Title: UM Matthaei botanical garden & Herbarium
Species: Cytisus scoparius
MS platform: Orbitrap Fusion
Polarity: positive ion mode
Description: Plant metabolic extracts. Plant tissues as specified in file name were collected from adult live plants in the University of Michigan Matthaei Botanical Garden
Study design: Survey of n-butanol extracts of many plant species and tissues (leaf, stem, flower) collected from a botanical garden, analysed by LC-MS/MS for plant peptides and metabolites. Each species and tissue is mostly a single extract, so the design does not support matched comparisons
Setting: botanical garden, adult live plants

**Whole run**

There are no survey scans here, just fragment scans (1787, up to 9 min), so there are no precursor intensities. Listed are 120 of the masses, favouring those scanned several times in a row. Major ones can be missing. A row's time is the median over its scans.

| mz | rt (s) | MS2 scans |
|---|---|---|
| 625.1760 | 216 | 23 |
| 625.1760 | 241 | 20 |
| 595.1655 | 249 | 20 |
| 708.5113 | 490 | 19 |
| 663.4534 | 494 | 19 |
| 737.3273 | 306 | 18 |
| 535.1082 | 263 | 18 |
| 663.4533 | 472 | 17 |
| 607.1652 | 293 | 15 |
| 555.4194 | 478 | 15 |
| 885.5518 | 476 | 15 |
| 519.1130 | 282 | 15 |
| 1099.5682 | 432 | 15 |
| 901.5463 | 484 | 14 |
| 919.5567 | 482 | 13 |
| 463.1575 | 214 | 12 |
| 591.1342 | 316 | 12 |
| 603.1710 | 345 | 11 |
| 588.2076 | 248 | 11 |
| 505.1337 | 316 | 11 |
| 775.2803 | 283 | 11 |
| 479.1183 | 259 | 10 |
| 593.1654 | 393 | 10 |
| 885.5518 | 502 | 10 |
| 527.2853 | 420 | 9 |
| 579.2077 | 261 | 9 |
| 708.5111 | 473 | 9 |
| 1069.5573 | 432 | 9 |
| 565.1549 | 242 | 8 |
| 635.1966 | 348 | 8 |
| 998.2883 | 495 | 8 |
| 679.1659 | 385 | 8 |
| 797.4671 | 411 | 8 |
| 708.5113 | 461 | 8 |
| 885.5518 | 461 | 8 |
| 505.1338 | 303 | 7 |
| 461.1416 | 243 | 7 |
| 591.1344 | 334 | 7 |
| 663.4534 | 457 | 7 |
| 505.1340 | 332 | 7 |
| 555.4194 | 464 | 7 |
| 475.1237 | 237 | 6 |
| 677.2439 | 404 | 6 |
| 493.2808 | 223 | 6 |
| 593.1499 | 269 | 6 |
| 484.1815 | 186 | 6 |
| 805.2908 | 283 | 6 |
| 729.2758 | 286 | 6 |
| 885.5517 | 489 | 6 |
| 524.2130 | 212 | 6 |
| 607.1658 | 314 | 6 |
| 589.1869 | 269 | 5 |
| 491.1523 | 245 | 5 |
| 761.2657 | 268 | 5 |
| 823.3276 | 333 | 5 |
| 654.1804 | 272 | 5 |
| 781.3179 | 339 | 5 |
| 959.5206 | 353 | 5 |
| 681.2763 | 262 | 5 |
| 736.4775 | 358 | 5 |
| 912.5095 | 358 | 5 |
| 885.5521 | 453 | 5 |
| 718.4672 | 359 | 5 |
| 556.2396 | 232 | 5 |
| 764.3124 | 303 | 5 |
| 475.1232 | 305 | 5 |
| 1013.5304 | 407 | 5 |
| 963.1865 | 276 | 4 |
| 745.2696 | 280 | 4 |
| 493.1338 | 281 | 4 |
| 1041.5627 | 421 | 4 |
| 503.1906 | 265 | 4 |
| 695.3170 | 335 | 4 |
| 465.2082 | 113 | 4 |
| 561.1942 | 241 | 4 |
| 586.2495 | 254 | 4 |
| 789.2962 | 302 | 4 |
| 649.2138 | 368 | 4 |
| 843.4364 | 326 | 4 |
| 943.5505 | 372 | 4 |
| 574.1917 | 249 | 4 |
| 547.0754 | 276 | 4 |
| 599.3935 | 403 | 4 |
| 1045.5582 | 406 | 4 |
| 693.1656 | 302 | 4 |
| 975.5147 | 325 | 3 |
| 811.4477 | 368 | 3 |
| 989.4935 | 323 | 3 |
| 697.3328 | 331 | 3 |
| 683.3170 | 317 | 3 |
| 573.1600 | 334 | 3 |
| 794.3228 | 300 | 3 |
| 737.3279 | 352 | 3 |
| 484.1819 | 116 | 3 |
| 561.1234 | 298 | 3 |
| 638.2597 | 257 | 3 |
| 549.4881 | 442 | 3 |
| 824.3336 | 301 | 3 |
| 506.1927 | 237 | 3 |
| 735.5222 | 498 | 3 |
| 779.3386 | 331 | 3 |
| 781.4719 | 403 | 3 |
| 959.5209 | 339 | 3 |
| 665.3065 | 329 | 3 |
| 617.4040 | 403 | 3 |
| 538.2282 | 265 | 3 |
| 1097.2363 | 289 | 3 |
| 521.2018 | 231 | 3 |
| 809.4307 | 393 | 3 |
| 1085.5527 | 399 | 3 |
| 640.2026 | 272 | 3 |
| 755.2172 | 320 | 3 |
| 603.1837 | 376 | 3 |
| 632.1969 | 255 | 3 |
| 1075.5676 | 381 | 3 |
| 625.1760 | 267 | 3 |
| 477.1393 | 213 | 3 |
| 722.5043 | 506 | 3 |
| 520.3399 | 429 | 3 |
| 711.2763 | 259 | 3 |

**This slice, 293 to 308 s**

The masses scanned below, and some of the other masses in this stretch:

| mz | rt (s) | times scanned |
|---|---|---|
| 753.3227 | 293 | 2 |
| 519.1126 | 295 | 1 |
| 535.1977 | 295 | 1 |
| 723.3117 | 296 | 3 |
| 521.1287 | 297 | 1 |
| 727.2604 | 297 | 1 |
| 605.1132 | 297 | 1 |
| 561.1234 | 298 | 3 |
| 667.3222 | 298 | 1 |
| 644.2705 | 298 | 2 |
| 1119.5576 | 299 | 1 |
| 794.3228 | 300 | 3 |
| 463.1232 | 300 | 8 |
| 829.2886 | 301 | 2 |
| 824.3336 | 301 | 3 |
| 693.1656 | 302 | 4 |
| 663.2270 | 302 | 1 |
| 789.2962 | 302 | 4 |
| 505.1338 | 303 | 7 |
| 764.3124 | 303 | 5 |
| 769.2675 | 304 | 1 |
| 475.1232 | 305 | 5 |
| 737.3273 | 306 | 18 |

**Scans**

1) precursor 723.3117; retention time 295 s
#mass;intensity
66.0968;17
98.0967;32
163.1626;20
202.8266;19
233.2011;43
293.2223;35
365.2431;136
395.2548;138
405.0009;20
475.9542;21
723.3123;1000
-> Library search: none. Tentative formulas, best first: C38H47N2O12+ 0.12. Small ions: 98.0967 C6H12N+.

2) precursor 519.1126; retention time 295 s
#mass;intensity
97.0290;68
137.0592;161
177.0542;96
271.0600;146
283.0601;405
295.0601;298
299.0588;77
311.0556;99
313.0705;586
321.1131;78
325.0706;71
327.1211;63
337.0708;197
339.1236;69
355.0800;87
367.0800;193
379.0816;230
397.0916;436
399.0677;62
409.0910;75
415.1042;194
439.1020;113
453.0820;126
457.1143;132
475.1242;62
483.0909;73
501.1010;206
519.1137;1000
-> Ion C24H23O13+, likely [M+H]+ of C24H22O13; structure open.
Peak formulas, by exact mass:
- 519.1137 C24H23O13+ (precursor)
- 501.1010 C24H21O12+
- 483.0909 C24H19O11+
- 475.1242 C23H23O11+
- 457.1143 C23H21O10+
- 453.0820 C23H17O10+
- 439.1020 C23H19O9+
- 415.1042 C21H19O9+
- 409.0910 C22H17O8+
- 397.0916 C21H17O8+
- 379.0816 C21H15O7+
- 367.0800 C20H15O7+
- 355.0800 C19H15O7+
- 339.1236 C20H19O5+
- 337.0708 C19H13O6+
- 325.0706 C18H13O6+
- 321.1131 C20H17O4+
- 313.0705 C17H13O6+
- 311.0556 C17H11O6+
- 295.0601 C17H11O5+
- 283.0601 C16H11O5+
- 271.0600 C15H11O5+
- 177.0542 C10H9O3+
- 137.0592 C8H9O2+
- 97.0290 C5H5O2+

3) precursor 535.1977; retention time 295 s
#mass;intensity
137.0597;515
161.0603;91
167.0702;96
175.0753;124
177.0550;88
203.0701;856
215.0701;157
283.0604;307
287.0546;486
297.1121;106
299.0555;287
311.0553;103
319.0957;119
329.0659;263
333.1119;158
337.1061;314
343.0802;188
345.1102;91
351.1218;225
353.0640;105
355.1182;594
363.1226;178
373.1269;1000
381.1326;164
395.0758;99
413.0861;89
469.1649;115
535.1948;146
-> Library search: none. Tentative formulas, best first: C30H31O9+ 0.18.

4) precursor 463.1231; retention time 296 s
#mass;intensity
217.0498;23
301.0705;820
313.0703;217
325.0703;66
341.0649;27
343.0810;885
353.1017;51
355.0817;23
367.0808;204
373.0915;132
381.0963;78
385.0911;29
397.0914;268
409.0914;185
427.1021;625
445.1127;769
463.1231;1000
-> The ion is C22H23O11+. Class: Flavonoids.
Peak formulas, by exact mass:
- 463.1231 C22H23O11+ (precursor)
- 445.1127 C22H21O10+
- 427.1021 C22H19O9+
- 409.0914 C22H17O8+
- 397.0914 C21H17O8+
- 381.0963 C21H17O7+
- 373.0915 C19H17O8+
- 367.0808 C20H15O7+
- 353.1017 C20H17O6+
- 343.0810 C18H15O7+
- 325.0703 C18H13O6+
- 313.0703 C17H13O6+
- 301.0705 C16H13O6+

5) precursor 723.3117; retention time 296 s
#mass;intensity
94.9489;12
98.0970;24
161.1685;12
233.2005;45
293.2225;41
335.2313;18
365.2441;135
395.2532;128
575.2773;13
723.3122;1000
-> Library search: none. Tentative formulas, best first: C38H47N2O12+ 0.19. Small ions: 98.0970 C6H12N+.

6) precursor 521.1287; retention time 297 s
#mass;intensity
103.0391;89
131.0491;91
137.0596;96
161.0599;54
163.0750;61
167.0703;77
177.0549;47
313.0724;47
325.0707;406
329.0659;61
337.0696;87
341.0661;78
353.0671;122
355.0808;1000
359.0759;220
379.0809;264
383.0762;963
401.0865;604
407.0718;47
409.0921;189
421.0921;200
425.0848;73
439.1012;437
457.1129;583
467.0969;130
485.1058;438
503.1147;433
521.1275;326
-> Ion C24H25O13+, likely [M+H]+ of C24H24O13; structure open.
Peak formulas, by exact mass:
- 521.1275 C24H25O13+ (precursor)
- 485.1058 C24H21O11+
- 467.0969 C24H19O10+
- 457.1129 C23H21O10+
- 439.1012 C23H19O9+
- 425.0848 C22H17O9+
- 421.0921 C23H17O8+
- 409.0921 C22H17O8+
- 401.0865 C20H17O9+
- 383.0762 C20H15O8+
- 379.0809 C21H15O7+
- 359.0759 C18H15O8+
- 355.0808 C19H15O7+
- 353.0671 C19H13O7+
- 341.0661 C18H13O7+
- 337.0696 C19H13O6+
- 329.0659 C17H13O7+
- 325.0707 C18H13O6+
- 177.0549 C10H9O3+
- 167.0703 C9H11O3+
- 163.0750 C10H11O2+
- 161.0599 C10H9O2+
- 137.0596 C8H9O2+
- 131.0491 C9H7O+
- 103.0391 C4H7O3+

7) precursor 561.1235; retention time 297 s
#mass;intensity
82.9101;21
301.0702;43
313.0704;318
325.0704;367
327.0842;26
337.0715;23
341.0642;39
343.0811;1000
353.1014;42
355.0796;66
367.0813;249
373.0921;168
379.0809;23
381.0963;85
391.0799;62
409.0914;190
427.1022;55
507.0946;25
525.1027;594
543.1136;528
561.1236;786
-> Best ion formula, uncertain: C26H25O14+. Class: Flavonoids.
Peak formulas, by exact mass:
- 561.1236 C26H25O14+ (precursor)
- 543.1136 C26H23O13+
- 525.1027 C26H21O12+
- 427.1022 C22H19O9+
- 409.0914 C22H17O8+
- 391.0799 C22H15O7+
- 381.0963 C21H17O7+
- 373.0921 C19H17O8+
- 367.0813 C20H15O7+
- 355.0796 C19H15O7+
- 353.1014 C20H17O6+
- 343.0811 C18H15O7+
- 325.0704 C18H13O6+
- 313.0704 C17H13O6+
- 301.0702 C16H13O6+

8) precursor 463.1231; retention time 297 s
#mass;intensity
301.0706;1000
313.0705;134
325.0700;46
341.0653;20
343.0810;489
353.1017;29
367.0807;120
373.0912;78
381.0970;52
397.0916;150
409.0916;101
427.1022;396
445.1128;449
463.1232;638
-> The ion is C22H23O11+. Class: Flavonoids.
Peak formulas, by exact mass:
- 463.1232 C22H23O11+ (precursor)
- 445.1128 C22H21O10+
- 427.1022 C22H19O9+
- 409.0916 C22H17O8+
- 397.0916 C21H17O8+
- 381.0970 C21H17O7+
- 373.0912 C19H17O8+
- 367.0807 C20H15O7+
- 343.0810 C18H15O7+
- 325.0700 C18H13O6+
- 313.0705 C17H13O6+
- 301.0706 C16H13O6+

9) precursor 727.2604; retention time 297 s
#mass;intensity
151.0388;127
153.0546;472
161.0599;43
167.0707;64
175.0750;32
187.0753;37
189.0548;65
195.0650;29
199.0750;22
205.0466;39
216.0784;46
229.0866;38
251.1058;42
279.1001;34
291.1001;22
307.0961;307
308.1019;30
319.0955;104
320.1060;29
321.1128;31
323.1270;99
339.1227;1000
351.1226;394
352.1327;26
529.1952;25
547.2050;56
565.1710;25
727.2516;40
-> Best ion formula, uncertain: C37H43O15+. This scan alone may not settle the call.
Peak formulas, by exact mass:
- 727.2516 C37H43O15+ (precursor)
- 351.1226 C21H19O5+
- 339.1227 C20H19O5+
- 323.1270 C20H19O4+
- 319.0955 C20H15O4+
- 307.0961 C19H15O4+
- 251.1058 C17H15O2+
- 189.0548 C11H9O3+
- 167.0707 C9H11O3+
- 161.0599 C10H9O2+
- 153.0546 C8H9O3+
- 151.0388 C8H7O3+

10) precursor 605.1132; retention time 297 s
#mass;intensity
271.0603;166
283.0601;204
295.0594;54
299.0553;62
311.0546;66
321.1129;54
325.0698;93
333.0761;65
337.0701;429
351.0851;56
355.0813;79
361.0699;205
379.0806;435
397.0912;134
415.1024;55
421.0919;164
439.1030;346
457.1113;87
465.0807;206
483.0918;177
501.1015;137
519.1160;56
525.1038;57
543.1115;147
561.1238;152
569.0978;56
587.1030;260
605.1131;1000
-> Best ion formula, uncertain: C27H25O16+.
Peak formulas, by exact mass:
- 605.1131 C27H25O16+ (precursor)
- 587.1030 C27H23O15+
- 561.1238 C26H25O14+
- 543.1115 C26H23O13+
- 525.1038 C26H21O12+
- 501.1015 C24H21O12+
- 483.0918 C24H19O11+
- 465.0807 C24H17O10+
- 457.1113 C23H21O10+
- 439.1030 C23H19O9+
- 421.0919 C23H17O8+
- 415.1024 C21H19O9+
- 397.0912 C21H17O8+
- 379.0806 C21H15O7+
- 361.0699 C21H13O6+
- 355.0813 C19H15O7+
- 351.0851 C20H15O6+
- 337.0701 C19H13O6+
- 333.0761 C20H13O5+
- 325.0698 C18H13O6+
- 321.1129 C20H17O4+
- 311.0546 C17H11O6+
- 299.0553 C16H11O6+
- 295.0594 C17H11O5+
- 283.0601 C16H11O5+
- 271.0603 C15H11O5+

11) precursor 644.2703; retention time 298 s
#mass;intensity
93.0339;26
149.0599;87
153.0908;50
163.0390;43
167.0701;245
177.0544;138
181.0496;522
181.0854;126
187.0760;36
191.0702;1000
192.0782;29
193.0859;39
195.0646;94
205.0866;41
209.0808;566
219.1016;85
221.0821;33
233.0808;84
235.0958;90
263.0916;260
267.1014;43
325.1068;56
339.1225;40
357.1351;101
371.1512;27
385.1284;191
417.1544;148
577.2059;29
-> Ion C33H42NO12+, likely [M+NH4]+ of C33H38O12; structure open.
Peak formulas, by exact mass:
- 417.1544 C22H25O8+
- 385.1284 C21H21O7+
- 357.1351 C23H19NO3+•
- 339.1225 C20H19O5+
- 325.1068 C19H17O5+
- 267.1014 C17H15O3+
- 263.0916 C14H15O5+
- 235.0958 C13H15O4+
- 233.0808 C13H13O4+
- 219.1016 C13H15O3+
- 209.0808 C11H13O4+
- 205.0866 C12H13O3+
- 195.0646 C10H11O4+
- 191.0702 C11H11O3+
- 181.0854 C10H13O3+
- 181.0496 C9H9O4+
- 177.0544 C10H9O3+
- 167.0701 C9H11O3+
- 163.0390 C9H7O3+
- 153.0908 C9H13O2+
- 149.0599 C9H9O2+

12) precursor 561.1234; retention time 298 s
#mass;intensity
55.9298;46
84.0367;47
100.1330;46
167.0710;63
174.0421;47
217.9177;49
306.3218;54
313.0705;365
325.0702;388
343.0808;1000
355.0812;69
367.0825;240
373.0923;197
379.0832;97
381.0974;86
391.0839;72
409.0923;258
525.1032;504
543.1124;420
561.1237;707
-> Best ion formula, uncertain: C26H25O14+. Class: Flavonoids.
Peak formulas, by exact mass:
- 561.1237 C26H25O14+ (precursor)
- 543.1124 C26H23O13+
- 525.1032 C26H21O12+
- 409.0923 C22H17O8+
- 381.0974 C21H17O7+
- 373.0923 C19H17O8+
- 367.0825 C20H15O7+
- 355.0812 C19H15O7+
- 343.0808 C18H15O7+
- 325.0702 C18H13O6+
- 313.0705 C17H13O6+
- 167.0710 C9H11O3+

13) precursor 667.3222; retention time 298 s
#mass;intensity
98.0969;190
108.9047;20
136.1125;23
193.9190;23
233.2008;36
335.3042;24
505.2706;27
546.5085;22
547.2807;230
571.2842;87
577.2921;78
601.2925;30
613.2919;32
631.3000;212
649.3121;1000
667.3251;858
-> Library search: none. Tentative formulas, best first: C36H47N2O10+ 0.65. Top candidate: [M+H]+ of C36H46N2O10. Under C36H47N2O10+: assigned ions: 649.3121 C36H45N2O9+, 631.3000 C36H43N2O8+, 577.2921 C33H41N2O7+, 547.2807 C32H39N2O6+, 98.0969 C6H12N+. Precursor loses H2O to 649.3121, 2 H2O to 631.3000.

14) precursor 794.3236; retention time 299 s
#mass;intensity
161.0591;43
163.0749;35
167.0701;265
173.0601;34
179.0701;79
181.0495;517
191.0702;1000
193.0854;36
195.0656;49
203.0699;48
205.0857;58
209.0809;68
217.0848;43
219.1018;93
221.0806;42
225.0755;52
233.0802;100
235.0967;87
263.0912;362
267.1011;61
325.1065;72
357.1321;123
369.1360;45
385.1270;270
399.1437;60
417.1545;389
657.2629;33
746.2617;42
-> Ion C38H52NO17+, likely [M+NH4]+ of C38H48O17; structure open. Class: Lignan glycosides.
Peak formulas, by exact mass:
- 417.1545 C22H25O8+
- 399.1437 C22H23O7+
- 385.1270 C21H21O7+
- 357.1321 C20H21O6+
- 325.1065 C19H17O5+
- 267.1011 C17H15O3+
- 263.0912 C14H15O5+
- 235.0967 C13H15O4+
- 233.0802 C13H13O4+
- 225.0755 C11H13O5+
- 221.0806 C12H13O4+
- 219.1018 C13H15O3+
- 209.0809 C11H13O4+
- 205.0857 C12H13O3+
- 203.0699 C12H11O3+
- 195.0656 C10H11O4+
- 191.0702 C11H11O3+
- 181.0495 C9H9O4+
- 179.0701 C10H11O3+
- 167.0701 C9H11O3+
- 161.0591 C10H9O2+

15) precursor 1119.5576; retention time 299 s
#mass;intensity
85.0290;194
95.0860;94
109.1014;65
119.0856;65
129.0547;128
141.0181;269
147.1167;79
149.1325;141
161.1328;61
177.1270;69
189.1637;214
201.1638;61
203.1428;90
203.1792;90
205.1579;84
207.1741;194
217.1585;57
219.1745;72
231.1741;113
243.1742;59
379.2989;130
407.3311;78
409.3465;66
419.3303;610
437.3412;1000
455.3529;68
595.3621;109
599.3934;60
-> [M+H]+ of C54H86O24; a weak lead is Lablaboside B, CC1OC(OC2C(OC3C(OC4CCC5(C)C(CCC6(C)C5CC=C5C7CC(C)(C)CCC7(C(=O)OC7OC(CO)C(O)C(O)C7O)CCC56C)C4(C)CO)OC(C(=O)O)C(O)C3O)OC(CO)C(O)C2O)C(O)C(O)C1O or something close to it. Class: Prenol lipids.
Peak formulas, by exact mass:
- 455.3529 C30H47O3+
- 437.3412 C30H45O2+
- 419.3303 C30H43O+
- 409.3465 C29H45O+
- 407.3311 C29H43O+
- 379.2989 C27H39O+
- 243.1742 C17H23O+
- 231.1741 C16H23O+
- 219.1745 C15H23O+
- 217.1585 C15H21O+
- 207.1741 C14H23O+
- 205.1579 C14H21O+
- 203.1792 C15H23+
- 203.1428 C14H19O+
- 201.1638 C15H21+
- 189.1637 C14H21+
- 177.1270 C12H17O+
- 161.1328 C12H17+
- 149.1325 C11H17+
- 147.1167 C11H15+
- 141.0181 C6H5O4+
- 129.0547 C6H9O3+
- 119.0856 C9H11+
- 109.1014 C8H13+
- 95.0860 C7H11+
- 85.0290 C4H5O2+

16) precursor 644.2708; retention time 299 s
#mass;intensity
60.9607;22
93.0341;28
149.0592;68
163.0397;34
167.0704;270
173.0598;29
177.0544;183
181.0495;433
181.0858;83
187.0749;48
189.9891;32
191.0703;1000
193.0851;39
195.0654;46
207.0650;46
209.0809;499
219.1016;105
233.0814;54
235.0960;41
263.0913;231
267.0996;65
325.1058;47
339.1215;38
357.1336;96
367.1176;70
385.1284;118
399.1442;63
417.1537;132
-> Ion C33H42NO12+, likely [M+NH4]+ of C33H38O12; structure open.
Peak formulas, by exact mass:
- 417.1537 C22H25O8+
- 399.1442 C22H23O7+
- 385.1284 C21H21O7+
- 367.1176 C21H19O6+
- 357.1336 C20H21O6+
- 325.1058 C19H17O5+
- 263.0913 C14H15O5+
- 235.0960 C13H15O4+
- 233.0814 C13H13O4+
- 219.1016 C13H15O3+
- 209.0809 C11H13O4+
- 207.0650 C11H11O4+
- 195.0654 C10H11O4+
- 191.0703 C11H11O3+
- 187.0749 C12H11O2+
- 181.0858 C10H13O3+
- 181.0495 C9H9O4+
- 177.0544 C10H9O3+
- 167.0704 C9H11O3+
- 149.0592 C9H9O2+

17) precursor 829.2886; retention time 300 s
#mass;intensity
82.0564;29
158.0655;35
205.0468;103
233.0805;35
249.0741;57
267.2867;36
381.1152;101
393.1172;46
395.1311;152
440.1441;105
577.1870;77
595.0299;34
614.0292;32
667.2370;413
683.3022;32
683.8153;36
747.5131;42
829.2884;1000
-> Ion C39H50NaO18+, likely [M+Na]+ of C39H50O18; structure open. Class: Lignan glycosides.
Peak formulas, by exact mass:
- 829.2884 C39H50NaO18+ (precursor)
- 683.3022 C35H48NaO12+
- 667.2370 C33H40NaO13+
- 577.1870 C26H34NaO13+
- 440.1441 C22H25NaO8+•
- 395.1311 C17H24NaO9+
- 381.1152 C16H22NaO9+
- 249.0741 C11H14NaO5+
- 233.0805 C13H13O4+
- 205.0468 C9H10NaO4+
Candidates for C39H50O18 [M+Na]+, with the chance of each:
- COc1cc(C2OCC3C(c4cc(OC)c(OC(CO)C(O)c5cc(OC)c(OC6OC(CO)C(O)C(O)C6O)c(OC)c5)c(OC)c4)OCC23)cc(OC)c1O: 0.29
- COc1cc(C(O)C(CO)Oc2c(OC)cc(C3OCC4C(c5cc(OC)c(OC6OC(CO)C(O)C(O)C6O)c(OC)c5)OCC34)cc2OC)cc(OC)c1O: 0.07
- COc1cc(C2OCC3C(c4cc(OC)c(OC(CO)C(O)c5ccc(OC)c(OC6OC(CO)C(O)C(O)C6O)c5OC)c(OC)c4)OCC23)cc(OC)c1O (in silico): 0.03
- other: 0.61

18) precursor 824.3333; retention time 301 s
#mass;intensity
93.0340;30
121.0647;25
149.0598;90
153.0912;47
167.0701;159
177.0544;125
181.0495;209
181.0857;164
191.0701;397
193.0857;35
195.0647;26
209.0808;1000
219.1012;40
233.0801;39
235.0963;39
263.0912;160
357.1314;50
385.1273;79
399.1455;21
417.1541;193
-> Comes out with scan 17, and the two masses fit one molecule, C39H50O18, as [M+Na]+ there and [M+NH4]+ here. That would make the ion C39H54NO18+.
Peak formulas, by exact mass:
- 417.1541 C22H25O8+
- 385.1273 C21H21O7+
- 263.0912 C14H15O5+
- 219.1012 C13H15O3+
- 209.0808 C11H13O4+
- 191.0701 C11H11O3+
- 181.0857 C10H13O3+
- 181.0495 C9H9O4+
- 177.0544 C10H9O3+
- 167.0701 C9H11O3+
- 153.0912 C9H13O2+
- 149.0598 C9H9O2+
Candidates for C39H50O18 [M+NH4]+, with the chance of each:
- COc1cc(C2OCC3C(c4cc(OC)c(OC(CO)C(O)c5cc(OC)c(OC6OC(CO)C(O)C(O)C6O)c(OC)c5)c(OC)c4)OCC23)cc(OC)c1O: 0.09
- COc1cc(C(O)C(CO)Oc2c(OC)cc(C3OCC4C(c5cc(OC)c(OC6OC(CO)C(O)C(O)C6O)c(OC)c5)OCC34)cc2OC)cc(OC)c1O: 0.07
- other: 0.84

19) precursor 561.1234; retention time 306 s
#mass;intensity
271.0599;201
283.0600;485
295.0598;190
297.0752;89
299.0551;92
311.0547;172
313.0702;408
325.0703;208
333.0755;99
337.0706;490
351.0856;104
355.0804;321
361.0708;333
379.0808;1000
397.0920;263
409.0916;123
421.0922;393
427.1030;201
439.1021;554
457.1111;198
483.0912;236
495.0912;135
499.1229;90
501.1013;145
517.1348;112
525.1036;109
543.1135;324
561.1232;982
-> Ion C26H25O14+, likely [M+H]+ of C26H24O14; structure open.
Peak formulas, by exact mass:
- 561.1232 C26H25O14+ (precursor)
- 543.1135 C26H23O13+
- 525.1036 C26H21O12+
- 517.1348 C25H25O12+
- 501.1013 C24H21O12+
- 499.1229 C25H23O11+
- 495.0912 C25H19O11+
- 483.0912 C24H19O11+
- 457.1111 C23H21O10+
- 439.1021 C23H19O9+
- 427.1030 C22H19O9+
- 421.0922 C23H17O8+
- 409.0916 C22H17O8+
- 397.0920 C21H17O8+
- 379.0808 C21H15O7+
- 361.0708 C21H13O6+
- 355.0804 C19H15O7+
- 351.0856 C20H15O6+
- 337.0706 C19H13O6+
- 333.0755 C20H13O5+
- 325.0703 C18H13O6+
- 313.0702 C17H13O6+
- 311.0547 C17H11O6+
- 299.0551 C16H11O6+
- 297.0752 C17H13O5+
- 295.0598 C17H11O5+
- 283.0600 C16H11O5+
- 271.0599 C15H11O5+

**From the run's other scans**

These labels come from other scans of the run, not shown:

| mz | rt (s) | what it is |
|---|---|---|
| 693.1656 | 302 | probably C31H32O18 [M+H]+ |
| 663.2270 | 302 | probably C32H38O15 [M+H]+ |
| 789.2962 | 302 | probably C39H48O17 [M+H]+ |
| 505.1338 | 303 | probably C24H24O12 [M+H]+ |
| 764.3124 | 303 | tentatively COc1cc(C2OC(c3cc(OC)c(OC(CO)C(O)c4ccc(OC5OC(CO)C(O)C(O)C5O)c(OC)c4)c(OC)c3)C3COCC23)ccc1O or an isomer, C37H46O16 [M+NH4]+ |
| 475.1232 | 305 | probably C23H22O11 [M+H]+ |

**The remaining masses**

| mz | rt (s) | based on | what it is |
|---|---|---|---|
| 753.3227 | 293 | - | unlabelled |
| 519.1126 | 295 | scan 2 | probably C24H22O13 [M+H]+ |
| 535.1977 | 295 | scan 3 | unlabelled |
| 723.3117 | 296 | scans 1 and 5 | unlabelled |
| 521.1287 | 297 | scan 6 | probably C24H24O13 [M+H]+ |
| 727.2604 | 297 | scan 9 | tentatively C37H43O15+ |
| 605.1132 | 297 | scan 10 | tentatively C27H25O16+ |
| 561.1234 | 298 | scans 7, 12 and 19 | probably C26H24O14 [M+H]+ |
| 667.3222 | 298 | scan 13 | unlabelled |
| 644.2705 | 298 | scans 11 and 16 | probably C33H38O12 [M+NH4]+ |
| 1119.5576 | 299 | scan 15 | tentatively Lablaboside B or an isomer, C54H86O24 [M+H]+ |
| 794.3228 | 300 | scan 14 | probably C38H48O17 [M+NH4]+ |
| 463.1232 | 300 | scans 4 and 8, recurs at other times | C22H23O11+ (perhaps background, or a peak's tail) |
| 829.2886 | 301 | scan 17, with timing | probably [M+Na]+ of the molecule that gives 824.3336 (C39H50O18) |
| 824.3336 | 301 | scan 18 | probably C39H50O18 [M+NH4]+ |
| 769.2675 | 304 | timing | probably [M+Na]+ of the molecule that gives 764.3124 (C37H46O16) |
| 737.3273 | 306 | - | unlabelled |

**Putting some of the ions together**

- At 301 s, 2 masses probably come from one molecule, C39H50O18: 824.3336 [M+NH4]+ and 829.2886 [M+Na]+.
- At 303 s, 2 masses probably come from one molecule, tentatively COc1cc(C2OC(c3cc(OC)c(OC(CO)C(O)c4ccc(OC5OC(CO)C(O)C(O)C5O)c(OC)c4)c(OC)c3)C3COCC23)ccc1O or an isomer (C37H46O16): 764.3124 [M+NH4]+ and 769.2675 [M+Na]+.